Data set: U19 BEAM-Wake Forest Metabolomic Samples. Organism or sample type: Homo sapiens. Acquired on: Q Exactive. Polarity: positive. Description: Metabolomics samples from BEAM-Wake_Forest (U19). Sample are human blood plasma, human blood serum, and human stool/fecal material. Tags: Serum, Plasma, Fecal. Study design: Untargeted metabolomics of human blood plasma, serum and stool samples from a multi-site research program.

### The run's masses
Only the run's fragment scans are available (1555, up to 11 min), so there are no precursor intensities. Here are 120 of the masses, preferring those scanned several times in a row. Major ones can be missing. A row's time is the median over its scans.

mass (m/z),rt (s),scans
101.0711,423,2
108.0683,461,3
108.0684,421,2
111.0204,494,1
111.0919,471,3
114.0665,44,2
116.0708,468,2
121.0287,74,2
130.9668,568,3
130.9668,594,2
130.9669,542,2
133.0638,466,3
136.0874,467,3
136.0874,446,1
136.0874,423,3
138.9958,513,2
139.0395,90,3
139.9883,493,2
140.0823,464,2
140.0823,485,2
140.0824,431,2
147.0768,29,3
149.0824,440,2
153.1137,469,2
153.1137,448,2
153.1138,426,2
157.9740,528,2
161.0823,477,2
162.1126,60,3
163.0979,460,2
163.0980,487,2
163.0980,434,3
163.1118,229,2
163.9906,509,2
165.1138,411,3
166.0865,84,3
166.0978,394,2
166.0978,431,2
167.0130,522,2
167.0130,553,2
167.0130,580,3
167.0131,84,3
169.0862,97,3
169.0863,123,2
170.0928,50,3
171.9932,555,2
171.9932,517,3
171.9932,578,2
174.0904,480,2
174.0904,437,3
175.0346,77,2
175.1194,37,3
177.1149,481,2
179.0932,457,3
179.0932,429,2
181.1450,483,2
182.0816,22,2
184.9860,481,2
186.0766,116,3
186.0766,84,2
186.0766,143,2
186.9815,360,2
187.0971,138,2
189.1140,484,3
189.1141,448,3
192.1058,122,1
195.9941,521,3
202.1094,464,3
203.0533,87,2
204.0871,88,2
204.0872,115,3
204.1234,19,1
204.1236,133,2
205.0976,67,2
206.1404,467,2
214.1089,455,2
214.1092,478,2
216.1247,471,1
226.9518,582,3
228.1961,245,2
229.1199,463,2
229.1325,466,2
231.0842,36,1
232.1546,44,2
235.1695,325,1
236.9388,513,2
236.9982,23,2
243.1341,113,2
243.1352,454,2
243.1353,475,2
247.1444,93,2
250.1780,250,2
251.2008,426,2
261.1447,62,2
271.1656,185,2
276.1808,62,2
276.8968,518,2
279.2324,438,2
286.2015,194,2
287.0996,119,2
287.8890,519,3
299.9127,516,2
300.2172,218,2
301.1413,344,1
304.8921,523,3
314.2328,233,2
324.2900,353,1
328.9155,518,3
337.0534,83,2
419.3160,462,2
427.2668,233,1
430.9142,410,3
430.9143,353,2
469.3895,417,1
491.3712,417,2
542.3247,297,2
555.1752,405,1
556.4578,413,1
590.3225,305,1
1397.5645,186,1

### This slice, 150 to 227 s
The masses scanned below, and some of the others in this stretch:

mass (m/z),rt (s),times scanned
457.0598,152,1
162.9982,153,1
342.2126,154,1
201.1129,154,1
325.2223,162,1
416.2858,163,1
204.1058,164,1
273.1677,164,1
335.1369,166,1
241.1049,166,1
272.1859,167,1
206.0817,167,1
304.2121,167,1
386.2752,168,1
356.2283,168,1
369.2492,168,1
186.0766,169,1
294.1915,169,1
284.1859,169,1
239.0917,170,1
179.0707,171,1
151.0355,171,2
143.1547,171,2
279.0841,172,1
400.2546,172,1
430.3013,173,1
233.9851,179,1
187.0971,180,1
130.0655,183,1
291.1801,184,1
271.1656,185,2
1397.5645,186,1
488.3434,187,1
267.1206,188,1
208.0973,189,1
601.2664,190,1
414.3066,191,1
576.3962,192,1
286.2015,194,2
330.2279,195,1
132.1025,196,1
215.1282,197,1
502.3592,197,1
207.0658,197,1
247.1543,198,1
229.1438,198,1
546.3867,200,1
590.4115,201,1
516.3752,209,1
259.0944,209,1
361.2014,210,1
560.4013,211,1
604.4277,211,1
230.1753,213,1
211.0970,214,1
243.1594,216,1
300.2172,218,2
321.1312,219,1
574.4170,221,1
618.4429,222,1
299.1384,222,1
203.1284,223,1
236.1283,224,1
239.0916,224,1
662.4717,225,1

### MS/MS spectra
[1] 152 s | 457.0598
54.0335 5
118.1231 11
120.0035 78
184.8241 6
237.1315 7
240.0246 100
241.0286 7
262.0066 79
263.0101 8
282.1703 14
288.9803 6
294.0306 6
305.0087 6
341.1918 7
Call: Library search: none. No confident formula. Fragments with one fitting formula: 118.1231 C6H16NO+, 54.0335 C3H4N+.

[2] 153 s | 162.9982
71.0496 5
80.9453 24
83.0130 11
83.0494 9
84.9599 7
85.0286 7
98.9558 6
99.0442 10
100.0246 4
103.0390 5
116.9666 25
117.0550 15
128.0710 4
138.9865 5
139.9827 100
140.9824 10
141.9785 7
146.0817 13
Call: Likely inorganic or metal-containing ion. This scan alone may not settle the call. (p = 0.78)

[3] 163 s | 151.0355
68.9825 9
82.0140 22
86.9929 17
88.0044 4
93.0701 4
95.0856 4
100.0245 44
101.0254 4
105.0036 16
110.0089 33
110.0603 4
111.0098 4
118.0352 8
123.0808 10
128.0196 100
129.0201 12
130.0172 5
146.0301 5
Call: Likely magnesium adduct ion: MgC5H7N2O2+. (p = 0.79)

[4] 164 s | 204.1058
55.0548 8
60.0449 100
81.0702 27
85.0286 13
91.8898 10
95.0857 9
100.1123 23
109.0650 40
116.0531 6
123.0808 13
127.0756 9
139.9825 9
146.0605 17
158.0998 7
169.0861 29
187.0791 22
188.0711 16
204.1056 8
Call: Likely formula C9H17NO2S ([M+H]+, ion C9H18NO2S+). This scan alone may not settle the call. (p = 0.93).
Possible structures for C9H17NO2S [M+H]+ (probability):
  2-pentyl-1,3-thiazolidine-4-carboxylic acid, CCCCCC1NC(C(=O)O)CS1, p=23%
  2-pentan-2-yl-1,3-thiazolidine-4-carboxylic acid, CCCC(C)C1NC(C(=O)O)CS1, p=19%
  something else, p=58%
Peak formulas, by exact mass:
  204.1056 precursor
  187.0791 C9H15O2S+ (loss of NH3)
  158.0998 C8H16NS+ (loss of CH2O2)
  127.0756 C7H11O2+ (loss of C2H7NS)
  123.0808 C8H11O+
  116.0531 C5H10NS+ (loss of C4H8O2)
  109.0650 C7H9O+
  100.1123 C6H14N+
  95.0857 C7H11+
  85.0286 C4H5O2+
  81.0702 C6H9+
  60.0449 C2H6NO+
  55.0548 C4H7+

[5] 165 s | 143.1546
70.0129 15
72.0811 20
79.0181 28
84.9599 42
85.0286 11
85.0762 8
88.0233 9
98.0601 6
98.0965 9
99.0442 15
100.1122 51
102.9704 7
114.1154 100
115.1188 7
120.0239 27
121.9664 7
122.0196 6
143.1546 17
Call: Likely formula C8H18N2 ([M+H]+, ion C8H19N2+). (p = 0.84).
Peak formulas, by exact mass:
  143.1546 precursor
  100.1122 C6H14N+ (loss of C2H5N)
  98.0965 C6H12N+ (loss of C2H7N)
  85.0762 C4H9N2+ (loss of C4H10)
  72.0811 C4H10N+ (loss of C4H9N)

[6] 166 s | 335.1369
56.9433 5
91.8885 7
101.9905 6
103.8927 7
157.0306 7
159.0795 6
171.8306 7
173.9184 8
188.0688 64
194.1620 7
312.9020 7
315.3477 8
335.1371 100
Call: The ion is C18H20N2NaO3+. This scan alone may not settle the call.

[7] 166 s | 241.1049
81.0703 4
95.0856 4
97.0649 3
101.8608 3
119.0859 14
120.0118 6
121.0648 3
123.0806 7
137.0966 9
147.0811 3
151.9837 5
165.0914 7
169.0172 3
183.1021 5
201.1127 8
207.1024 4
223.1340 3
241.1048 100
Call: Tentatively 4-hydroxydecanedioic acid, O=C(O)CCCCCC(O)CCC(=O)O or a related isomer (C10H18O5, [M+Na]+). This ion alone may not settle the call. (p = 0.64).
Peak formulas, by exact mass:
  241.1048 precursor
  201.1127 C10H17O4+ (loss of HNaO)
  183.1021 C10H15O3+
  165.0914 C10H13O2+
  147.0811 C10H11O+
  137.0966 C9H13O+
  123.0806 C8H11O+
  121.0648 C8H9O+
  119.0859 C9H11+
  97.0649 C6H9O+
  95.0856 C7H11+
  81.0703 C6H9+

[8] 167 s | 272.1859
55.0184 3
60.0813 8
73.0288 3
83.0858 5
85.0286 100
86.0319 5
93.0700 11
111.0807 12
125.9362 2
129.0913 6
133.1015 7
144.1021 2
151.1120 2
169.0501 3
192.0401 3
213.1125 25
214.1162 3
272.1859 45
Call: Lipid: CAR 7:1 (C14H25NO4, [M+H]+).
Peak formulas, by exact mass:
  272.1859 precursor
  213.1125 C11H17O4+ (loss of C3H9N)
  133.1015 C10H13+
  129.0913 C7H13O2+
  111.0807 C7H11O+
  93.0700 C7H9+
  85.0286 C4H5O2+
  83.0858 C6H11+
  60.0813 C3H10N+

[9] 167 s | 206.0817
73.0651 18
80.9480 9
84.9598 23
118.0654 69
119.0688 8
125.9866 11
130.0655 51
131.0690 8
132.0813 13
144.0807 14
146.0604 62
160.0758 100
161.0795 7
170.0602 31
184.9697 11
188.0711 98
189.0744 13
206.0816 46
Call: C11H11NO3, seen as [M+H]+. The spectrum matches Indolelactic acid, c1(CC(O)C(=O)O)c[nH]c2ccccc12 (MSI level 2).
Peak formulas, by exact mass:
  206.0816 precursor
  188.0711 C11H10NO2+ (loss of H2O)
  170.0602 C11H8NO+ (loss of 2 H2O)
  160.0758 C10H10NO+ (loss of CH2O2)
  146.0604 C9H8NO+ (loss of C2H4O2)
  144.0807 C10H10N+ (loss of CH2O3)
  132.0813 C9H10N+ from *Cc1c[nH]c2ccccc12
  130.0655 C9H8N+ indolylmethyl (quinolinium)
  118.0654 C8H8N+ from *c1c[nH]c2ccccc12

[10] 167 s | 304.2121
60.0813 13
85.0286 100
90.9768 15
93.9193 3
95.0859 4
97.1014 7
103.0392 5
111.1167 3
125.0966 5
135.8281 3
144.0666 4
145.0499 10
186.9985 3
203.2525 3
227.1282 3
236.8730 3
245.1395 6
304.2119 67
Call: Fragments are those of a acylcarnitine. Mass fits CAR 8:0;O, C15H29NO5, as [M+H]+.
Peak formulas, by exact mass:
  304.2119 precursor
  245.1395 C12H21O5+ (loss of C3H9N)
  145.0499 C6H9O4+
  125.0966 C8H13O+
  103.0392 C4H7O3+
  97.1014 C7H13+
  95.0859 C7H11+
  85.0286 C4H5O2+
  60.0813 C3H10N+

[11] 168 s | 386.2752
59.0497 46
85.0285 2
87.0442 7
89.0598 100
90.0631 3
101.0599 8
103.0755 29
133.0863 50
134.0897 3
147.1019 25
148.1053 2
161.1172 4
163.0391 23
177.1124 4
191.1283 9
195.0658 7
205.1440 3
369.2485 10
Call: Likely formula C17H36O8 ([M+NH4]+, ion C17H40NO8+). (p = 0.98). Class: Organooxygen compounds.
Peak formulas, by exact mass:
  369.2485 C17H37O8+ (loss of NH3)
  191.1283 C9H19O4+
  147.1019 C7H15O3+
  133.0863 C6H13O3+
  103.0755 C5H11O2+
  101.0599 C5H9O2+
  89.0598 C4H9O2+
  87.0442 C4H7O2+
  59.0497 C3H7O+

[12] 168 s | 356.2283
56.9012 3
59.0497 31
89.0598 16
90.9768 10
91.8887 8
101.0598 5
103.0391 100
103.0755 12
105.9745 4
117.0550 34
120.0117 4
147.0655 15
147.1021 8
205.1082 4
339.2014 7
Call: Tentatively CCOC(=O)COCCOCCOCCOCCOCCOC or a related isomer (C15H30O8, [M+NH4]+). (p = 0.51). Class: Carboxylic acids and derivatives.
Possible structures for C15H30O8 [M+NH4]+ (probability):
  CCOCCOCCOCCOCCOCCOCC(=O)OC, p=6%
  CCOC(=O)COCCOCCOCCOCCOCCOC, p=6%
  something else, p=88%
Peak formulas, by exact mass:
  339.2014 C15H31O8+ (loss of NH3)
  147.1021 C7H15O3+
  147.0655 C6H11O4+
  117.0550 C5H9O3+
  103.0755 C5H11O2+
  103.0391 C4H7O3+
  101.0598 C5H9O2+
  89.0598 C4H9O2+
  59.0497 C3H7O+

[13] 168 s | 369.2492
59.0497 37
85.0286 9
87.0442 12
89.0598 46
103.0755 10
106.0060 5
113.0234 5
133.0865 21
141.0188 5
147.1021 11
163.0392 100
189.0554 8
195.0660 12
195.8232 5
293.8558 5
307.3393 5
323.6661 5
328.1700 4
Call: Elutes with scan 11, and the two masses fit one molecule, C17H36O8, as [M+NH4]+ there and [M+H]+ here. That would make the ion C17H37O8+.
Peak formulas, by exact mass:
  147.1021 C7H15O3+
  141.0188 C6H5O4+
  133.0865 C6H13O3+
  113.0234 C5H5O3+
  103.0755 C5H11O2+
  89.0598 C4H9O2+
  87.0442 C4H7O2+
  85.0286 C4H5O2+
  59.0497 C3H7O+

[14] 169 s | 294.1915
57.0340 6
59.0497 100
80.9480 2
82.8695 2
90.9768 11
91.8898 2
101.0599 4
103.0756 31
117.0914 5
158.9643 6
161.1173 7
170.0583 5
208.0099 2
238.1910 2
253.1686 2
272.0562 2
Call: Ion formula probably C13H28NO6+. (p = 0.57).
Possible structures for C13H24O6 [M+NH4]+ (probability):
  C#COCCOCCOCCOCCOCCOC, p=10%
  something else, p=90%
Peak formulas, by exact mass:
  161.1173 C8H17O3+
  117.0914 C6H13O2+
  103.0756 C5H11O2+
  101.0599 C5H9O2+
  59.0497 C3H7O+
  57.0340 C3H5O+

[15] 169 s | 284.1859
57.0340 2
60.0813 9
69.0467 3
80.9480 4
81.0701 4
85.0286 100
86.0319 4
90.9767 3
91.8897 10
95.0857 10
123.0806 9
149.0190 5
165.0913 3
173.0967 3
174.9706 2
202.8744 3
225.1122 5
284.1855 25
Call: [M+H]+ of CAR 8:2, C15H25NO4 (rule-based lipid annotation).
Peak formulas, by exact mass:
  284.1855 precursor
  225.1122 C12H17O4+ (loss of C3H9N)
  123.0806 C8H11O+
  95.0857 C7H11+
  85.0286 C4H5O2+
  81.0701 C6H9+
  60.0813 C3H10N+

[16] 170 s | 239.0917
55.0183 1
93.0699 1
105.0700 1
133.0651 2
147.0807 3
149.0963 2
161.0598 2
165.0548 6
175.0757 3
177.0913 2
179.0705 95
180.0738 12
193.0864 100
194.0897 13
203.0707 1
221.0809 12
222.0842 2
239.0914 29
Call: Likely formula C12H14O5 ([M+H]+, ion C12H15O5+). (p = 0.80).
Possible structures for C12H14O5 [M+H]+ (probability):
  3-carboxy-4-methyl-5-propylene-2-furanpropanoic acid, CC=Cc1oc(CCC(=O)O)c(C(=O)O)c1C, p=40%
  3,4-dimethyl-5-carboxyethyl-2-furanacrylic acid, Cc1c(C=CC(=O)O)oc(CCC(=O)O)c1C, p=5%
  something else, p=55%
Peak formulas, by exact mass:
  239.0914 precursor
  221.0809 C12H13O4+ (loss of H2O)
  193.0864 C11H13O3+ (loss of CH2O2)
  179.0705 C10H11O3+ (loss of C2H4O2)
  165.0548 C9H9O3+ (loss of C3H6O2)

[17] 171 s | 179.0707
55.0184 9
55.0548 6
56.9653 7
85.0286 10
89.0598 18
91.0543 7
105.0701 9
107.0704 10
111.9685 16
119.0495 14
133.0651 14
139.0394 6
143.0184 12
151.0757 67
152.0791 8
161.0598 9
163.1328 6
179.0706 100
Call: Ion formula probably C10H11O3+. May be an in-source fragment. (p = 0.89).
Peak formulas, by exact mass:
  179.0706 precursor
  161.0598 C10H9O2+ (loss of H2O)
  151.0757 C9H11O2+ (loss of CO)
  139.0394 C7H7O3+ (loss of C3H4)
  133.0651 C9H9O+ (loss of CH2O2)
  119.0495 C8H7O+ (loss of C2H4O2)
  105.0701 C8H9+ (loss of C2H2O3)
  91.0543 C7H7+ (loss of C3H4O3)
  85.0286 C4H5O2+ (loss of C6H6O)
  55.0548 C4H7+
  55.0184 C3H3O+

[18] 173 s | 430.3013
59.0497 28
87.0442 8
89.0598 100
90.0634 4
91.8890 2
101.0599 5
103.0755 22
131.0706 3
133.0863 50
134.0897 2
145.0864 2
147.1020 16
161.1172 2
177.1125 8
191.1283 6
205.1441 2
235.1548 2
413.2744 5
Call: Likely formula C19H40O9 ([M+NH4]+, ion C19H44NO9+). (p = 0.96). Class: Organooxygen compounds.
Peak formulas, by exact mass:
  413.2744 C19H41O9+ (loss of NH3)
  191.1283 C9H19O4+
  177.1125 C8H17O4+
  147.1020 C7H15O3+
  133.0863 C6H13O3+
  103.0755 C5H11O2+
  101.0599 C5H9O2+
  89.0598 C4H9O2+
  87.0442 C4H7O2+
  59.0497 C3H7O+

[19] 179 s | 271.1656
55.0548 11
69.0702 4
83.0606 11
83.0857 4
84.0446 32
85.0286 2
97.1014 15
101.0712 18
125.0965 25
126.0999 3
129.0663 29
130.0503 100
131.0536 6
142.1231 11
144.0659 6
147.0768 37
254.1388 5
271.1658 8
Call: Lipid FA 8:1 amide of glutamine (C13H22N2O4, [M+H]+), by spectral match.
Peak formulas, by exact mass:
  271.1658 precursor
  254.1388 C13H20NO4+ (loss of NH3)
  147.0768 C5H11N2O3+
  142.1231 C8H16NO+
  130.0503 C5H8NO3+
  129.0663 C5H9N2O2+
  125.0965 C8H13O+
  101.0712 C4H9N2O+
  97.1014 C7H13+
  84.0446 C4H6NO+
  83.0857 C6H11+
  83.0606 C4H7N2+
  69.0702 C5H9+
  55.0548 C4H7+

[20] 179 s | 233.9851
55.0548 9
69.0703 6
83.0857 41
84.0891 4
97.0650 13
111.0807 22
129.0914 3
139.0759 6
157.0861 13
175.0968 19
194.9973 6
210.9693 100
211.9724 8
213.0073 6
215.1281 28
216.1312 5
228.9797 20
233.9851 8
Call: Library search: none. No confident formula.

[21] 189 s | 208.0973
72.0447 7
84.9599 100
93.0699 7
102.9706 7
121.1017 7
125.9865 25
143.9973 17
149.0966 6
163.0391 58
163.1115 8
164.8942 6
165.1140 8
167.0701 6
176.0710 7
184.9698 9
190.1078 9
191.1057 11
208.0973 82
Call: Likely calcium adduct ion: CaC5H18N3O3+. (p = 0.54)

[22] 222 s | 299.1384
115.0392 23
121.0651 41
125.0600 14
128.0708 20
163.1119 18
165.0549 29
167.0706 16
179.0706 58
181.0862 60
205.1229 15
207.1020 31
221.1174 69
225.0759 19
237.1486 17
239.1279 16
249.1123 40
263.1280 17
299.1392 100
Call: Ion formula probably C17H19N2O3+. This scan alone may not settle the call. (p = 0.74).
Peak formulas, by exact mass:
  299.1392 precursor
  221.1174 C13H17O3+ (loss of C4H2N2)
  207.1020 C12H15O3+ (loss of C5H4N2)
  205.1229 C13H17O2+ (loss of C4H2N2O)
  181.0862 C10H13O3+
  179.0706 C10H11O3+
  167.0706 C9H11O3+
  165.0549 C9H9O3+
  163.1119 C11H15O+
  128.0708 C6H10NO2+
  125.0600 C7H9O2+
  121.0651 C8H9O+
  115.0392 C5H7O3+

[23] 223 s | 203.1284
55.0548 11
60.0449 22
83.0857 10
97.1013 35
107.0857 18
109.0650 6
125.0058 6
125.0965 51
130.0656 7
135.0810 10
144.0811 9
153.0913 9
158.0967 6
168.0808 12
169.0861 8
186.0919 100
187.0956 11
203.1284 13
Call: The ion is C10H19O4+.

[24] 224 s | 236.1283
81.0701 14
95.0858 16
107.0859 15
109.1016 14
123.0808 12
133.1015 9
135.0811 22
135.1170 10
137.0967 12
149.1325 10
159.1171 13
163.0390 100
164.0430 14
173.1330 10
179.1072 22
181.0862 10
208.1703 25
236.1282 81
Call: The ion is C13H18NO3+. (p = 0.95).
Peak formulas, by exact mass:
  236.1282 precursor
  181.0862 C10H13O3+ (loss of C3H5N)
  179.1072 C11H15O2+ (loss of C2H3NO)
  163.0390 C9H7O3+ (loss of C4H11N)
  159.1171 C12H15+ (loss of CH3NO3)
  149.1325 C11H17+ (loss of C2HNO3)
  137.0967 C9H13O+ (loss of C4H5NO2)
  135.1170 C10H15+
  135.0811 C9H11O+
  133.1015 C10H13+
  123.0808 C8H11O+
  109.1016 C8H13+
  107.0859 C8H11+
  95.0858 C7H11+
  81.0701 C6H9+

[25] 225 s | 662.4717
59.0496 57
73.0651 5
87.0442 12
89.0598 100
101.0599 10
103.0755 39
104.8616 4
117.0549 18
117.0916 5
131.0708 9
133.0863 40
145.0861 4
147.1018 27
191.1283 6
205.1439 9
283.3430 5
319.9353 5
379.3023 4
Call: Ion formula probably C31H68NO13+. (p = 0.81). Class: Organooxygen compounds.
Possible structures for C31H64O13 [M+NH4]+ (probability):
  CCCCCCOCCOCCOCCOCCOCCOCCOCCOCCOCCOCCOCCOCCOC, p=49%
  something else, p=51%
Peak formulas, by exact mass:
  205.1439 C10H21O4+
  191.1283 C9H19O4+
  147.1018 C7H15O3+
  145.0861 C7H13O3+
  133.0863 C6H13O3+
  131.0708 C6H11O3+
  117.0916 C6H13O2+
  117.0549 C5H9O3+
  103.0755 C5H11O2+
  101.0599 C5H9O2+
  89.0598 C4H9O2+
  87.0442 C4H7O2+
  73.0651 C4H9O+
  59.0496 C3H7O+

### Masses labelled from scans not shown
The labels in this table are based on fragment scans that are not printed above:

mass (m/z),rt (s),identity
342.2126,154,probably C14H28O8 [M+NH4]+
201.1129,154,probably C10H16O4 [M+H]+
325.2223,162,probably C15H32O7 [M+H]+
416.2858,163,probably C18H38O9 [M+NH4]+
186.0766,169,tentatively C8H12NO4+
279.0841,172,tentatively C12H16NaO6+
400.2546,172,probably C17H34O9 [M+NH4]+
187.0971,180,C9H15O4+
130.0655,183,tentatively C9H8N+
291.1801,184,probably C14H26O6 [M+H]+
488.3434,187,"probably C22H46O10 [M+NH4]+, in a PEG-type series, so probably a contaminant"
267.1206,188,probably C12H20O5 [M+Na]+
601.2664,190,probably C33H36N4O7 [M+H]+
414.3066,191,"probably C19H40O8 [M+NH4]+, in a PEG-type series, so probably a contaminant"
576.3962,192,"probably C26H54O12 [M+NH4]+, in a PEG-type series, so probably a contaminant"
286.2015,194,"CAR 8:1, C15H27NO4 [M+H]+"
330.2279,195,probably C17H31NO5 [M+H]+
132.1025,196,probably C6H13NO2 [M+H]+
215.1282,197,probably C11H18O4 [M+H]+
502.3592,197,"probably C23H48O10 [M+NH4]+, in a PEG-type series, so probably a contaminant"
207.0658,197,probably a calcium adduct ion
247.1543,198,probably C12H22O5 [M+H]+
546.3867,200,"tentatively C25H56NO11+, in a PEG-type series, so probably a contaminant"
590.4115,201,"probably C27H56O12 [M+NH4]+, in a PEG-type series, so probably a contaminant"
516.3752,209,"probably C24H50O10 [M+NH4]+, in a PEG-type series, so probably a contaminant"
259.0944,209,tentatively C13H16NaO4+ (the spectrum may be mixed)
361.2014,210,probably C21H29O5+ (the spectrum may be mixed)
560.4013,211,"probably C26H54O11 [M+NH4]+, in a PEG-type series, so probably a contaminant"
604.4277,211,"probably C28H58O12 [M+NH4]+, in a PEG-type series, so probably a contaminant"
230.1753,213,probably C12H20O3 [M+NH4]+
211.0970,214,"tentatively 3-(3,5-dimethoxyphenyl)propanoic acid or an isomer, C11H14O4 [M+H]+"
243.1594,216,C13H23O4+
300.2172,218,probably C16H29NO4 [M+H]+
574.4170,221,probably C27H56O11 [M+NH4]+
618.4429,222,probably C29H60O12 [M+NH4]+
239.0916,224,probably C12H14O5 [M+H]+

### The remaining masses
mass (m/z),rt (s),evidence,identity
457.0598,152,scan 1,unknown
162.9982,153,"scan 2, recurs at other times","probably an inorganic or metal-containing ion (perhaps background, or a peak's tail)"
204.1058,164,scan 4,probably C9H17NO2S [M+H]+
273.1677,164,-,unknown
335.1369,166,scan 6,probably C18H20N2NaO3+
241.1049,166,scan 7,"tentatively 4-hydroxydecanedioic acid or an isomer, C10H18O5 [M+Na]+"
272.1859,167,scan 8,"CAR 7:1, C14H25NO4 [M+H]+"
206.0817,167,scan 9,"putatively Indolelactic acid, C11H11NO3 [M+H]+"
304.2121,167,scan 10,"CAR 8:0;O, C15H29NO5 [M+H]+"
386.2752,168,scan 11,"probably C17H36O8 [M+NH4]+, in a PEG-type series, so probably a contaminant"
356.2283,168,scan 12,"tentatively CCOC(=O)COCCOCCOCCOCCOCCOC or an isomer, C15H30O8 [M+NH4]+, usually a lab contaminant"
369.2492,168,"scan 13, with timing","probably [M+H]+ of the molecule that gives 386.2752 (C17H36O8), in a PEG-type series, so probably a contaminant"
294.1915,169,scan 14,tentatively C13H28NO6+
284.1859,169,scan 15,"CAR 8:2, C15H25NO4 [M+H]+"
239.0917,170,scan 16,probably C12H14O5 [M+H]+
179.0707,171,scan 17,tentatively C10H11O3+
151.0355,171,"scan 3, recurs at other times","probably a magnesium adduct ion (perhaps background, or a peak's tail)"
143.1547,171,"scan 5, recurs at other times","probably C8H18N2 [M+H]+ (perhaps background, or a peak's tail)"
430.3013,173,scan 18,"probably C19H40O9 [M+NH4]+, in a PEG-type series, so probably a contaminant"
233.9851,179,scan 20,unknown
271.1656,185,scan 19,"putatively FA 8:1 amide of glutamine, C13H22N2O4 [M+H]+"
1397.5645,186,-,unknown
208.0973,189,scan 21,probably a calcium adduct ion
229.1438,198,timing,probably [M+H-H2O]+ of the molecule that gives 247.1543 (C12H22O5)
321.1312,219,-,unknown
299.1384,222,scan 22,tentatively C17H19N2O3+
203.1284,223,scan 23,probably C10H19O4+
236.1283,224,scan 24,C13H18NO3+
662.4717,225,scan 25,tentatively C31H68NO13+

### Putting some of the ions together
- At 168 s, 2 masses probably come from one molecule, C17H36O8, in a PEG-type series, so probably a contaminant: 386.2752 [M+NH4]+ and 369.2492 [M+H]+.
- At 198 s, 2 masses probably come from one molecule, C12H22O5: 247.1543 [M+H]+ and 229.1438 [M+H-H2O]+.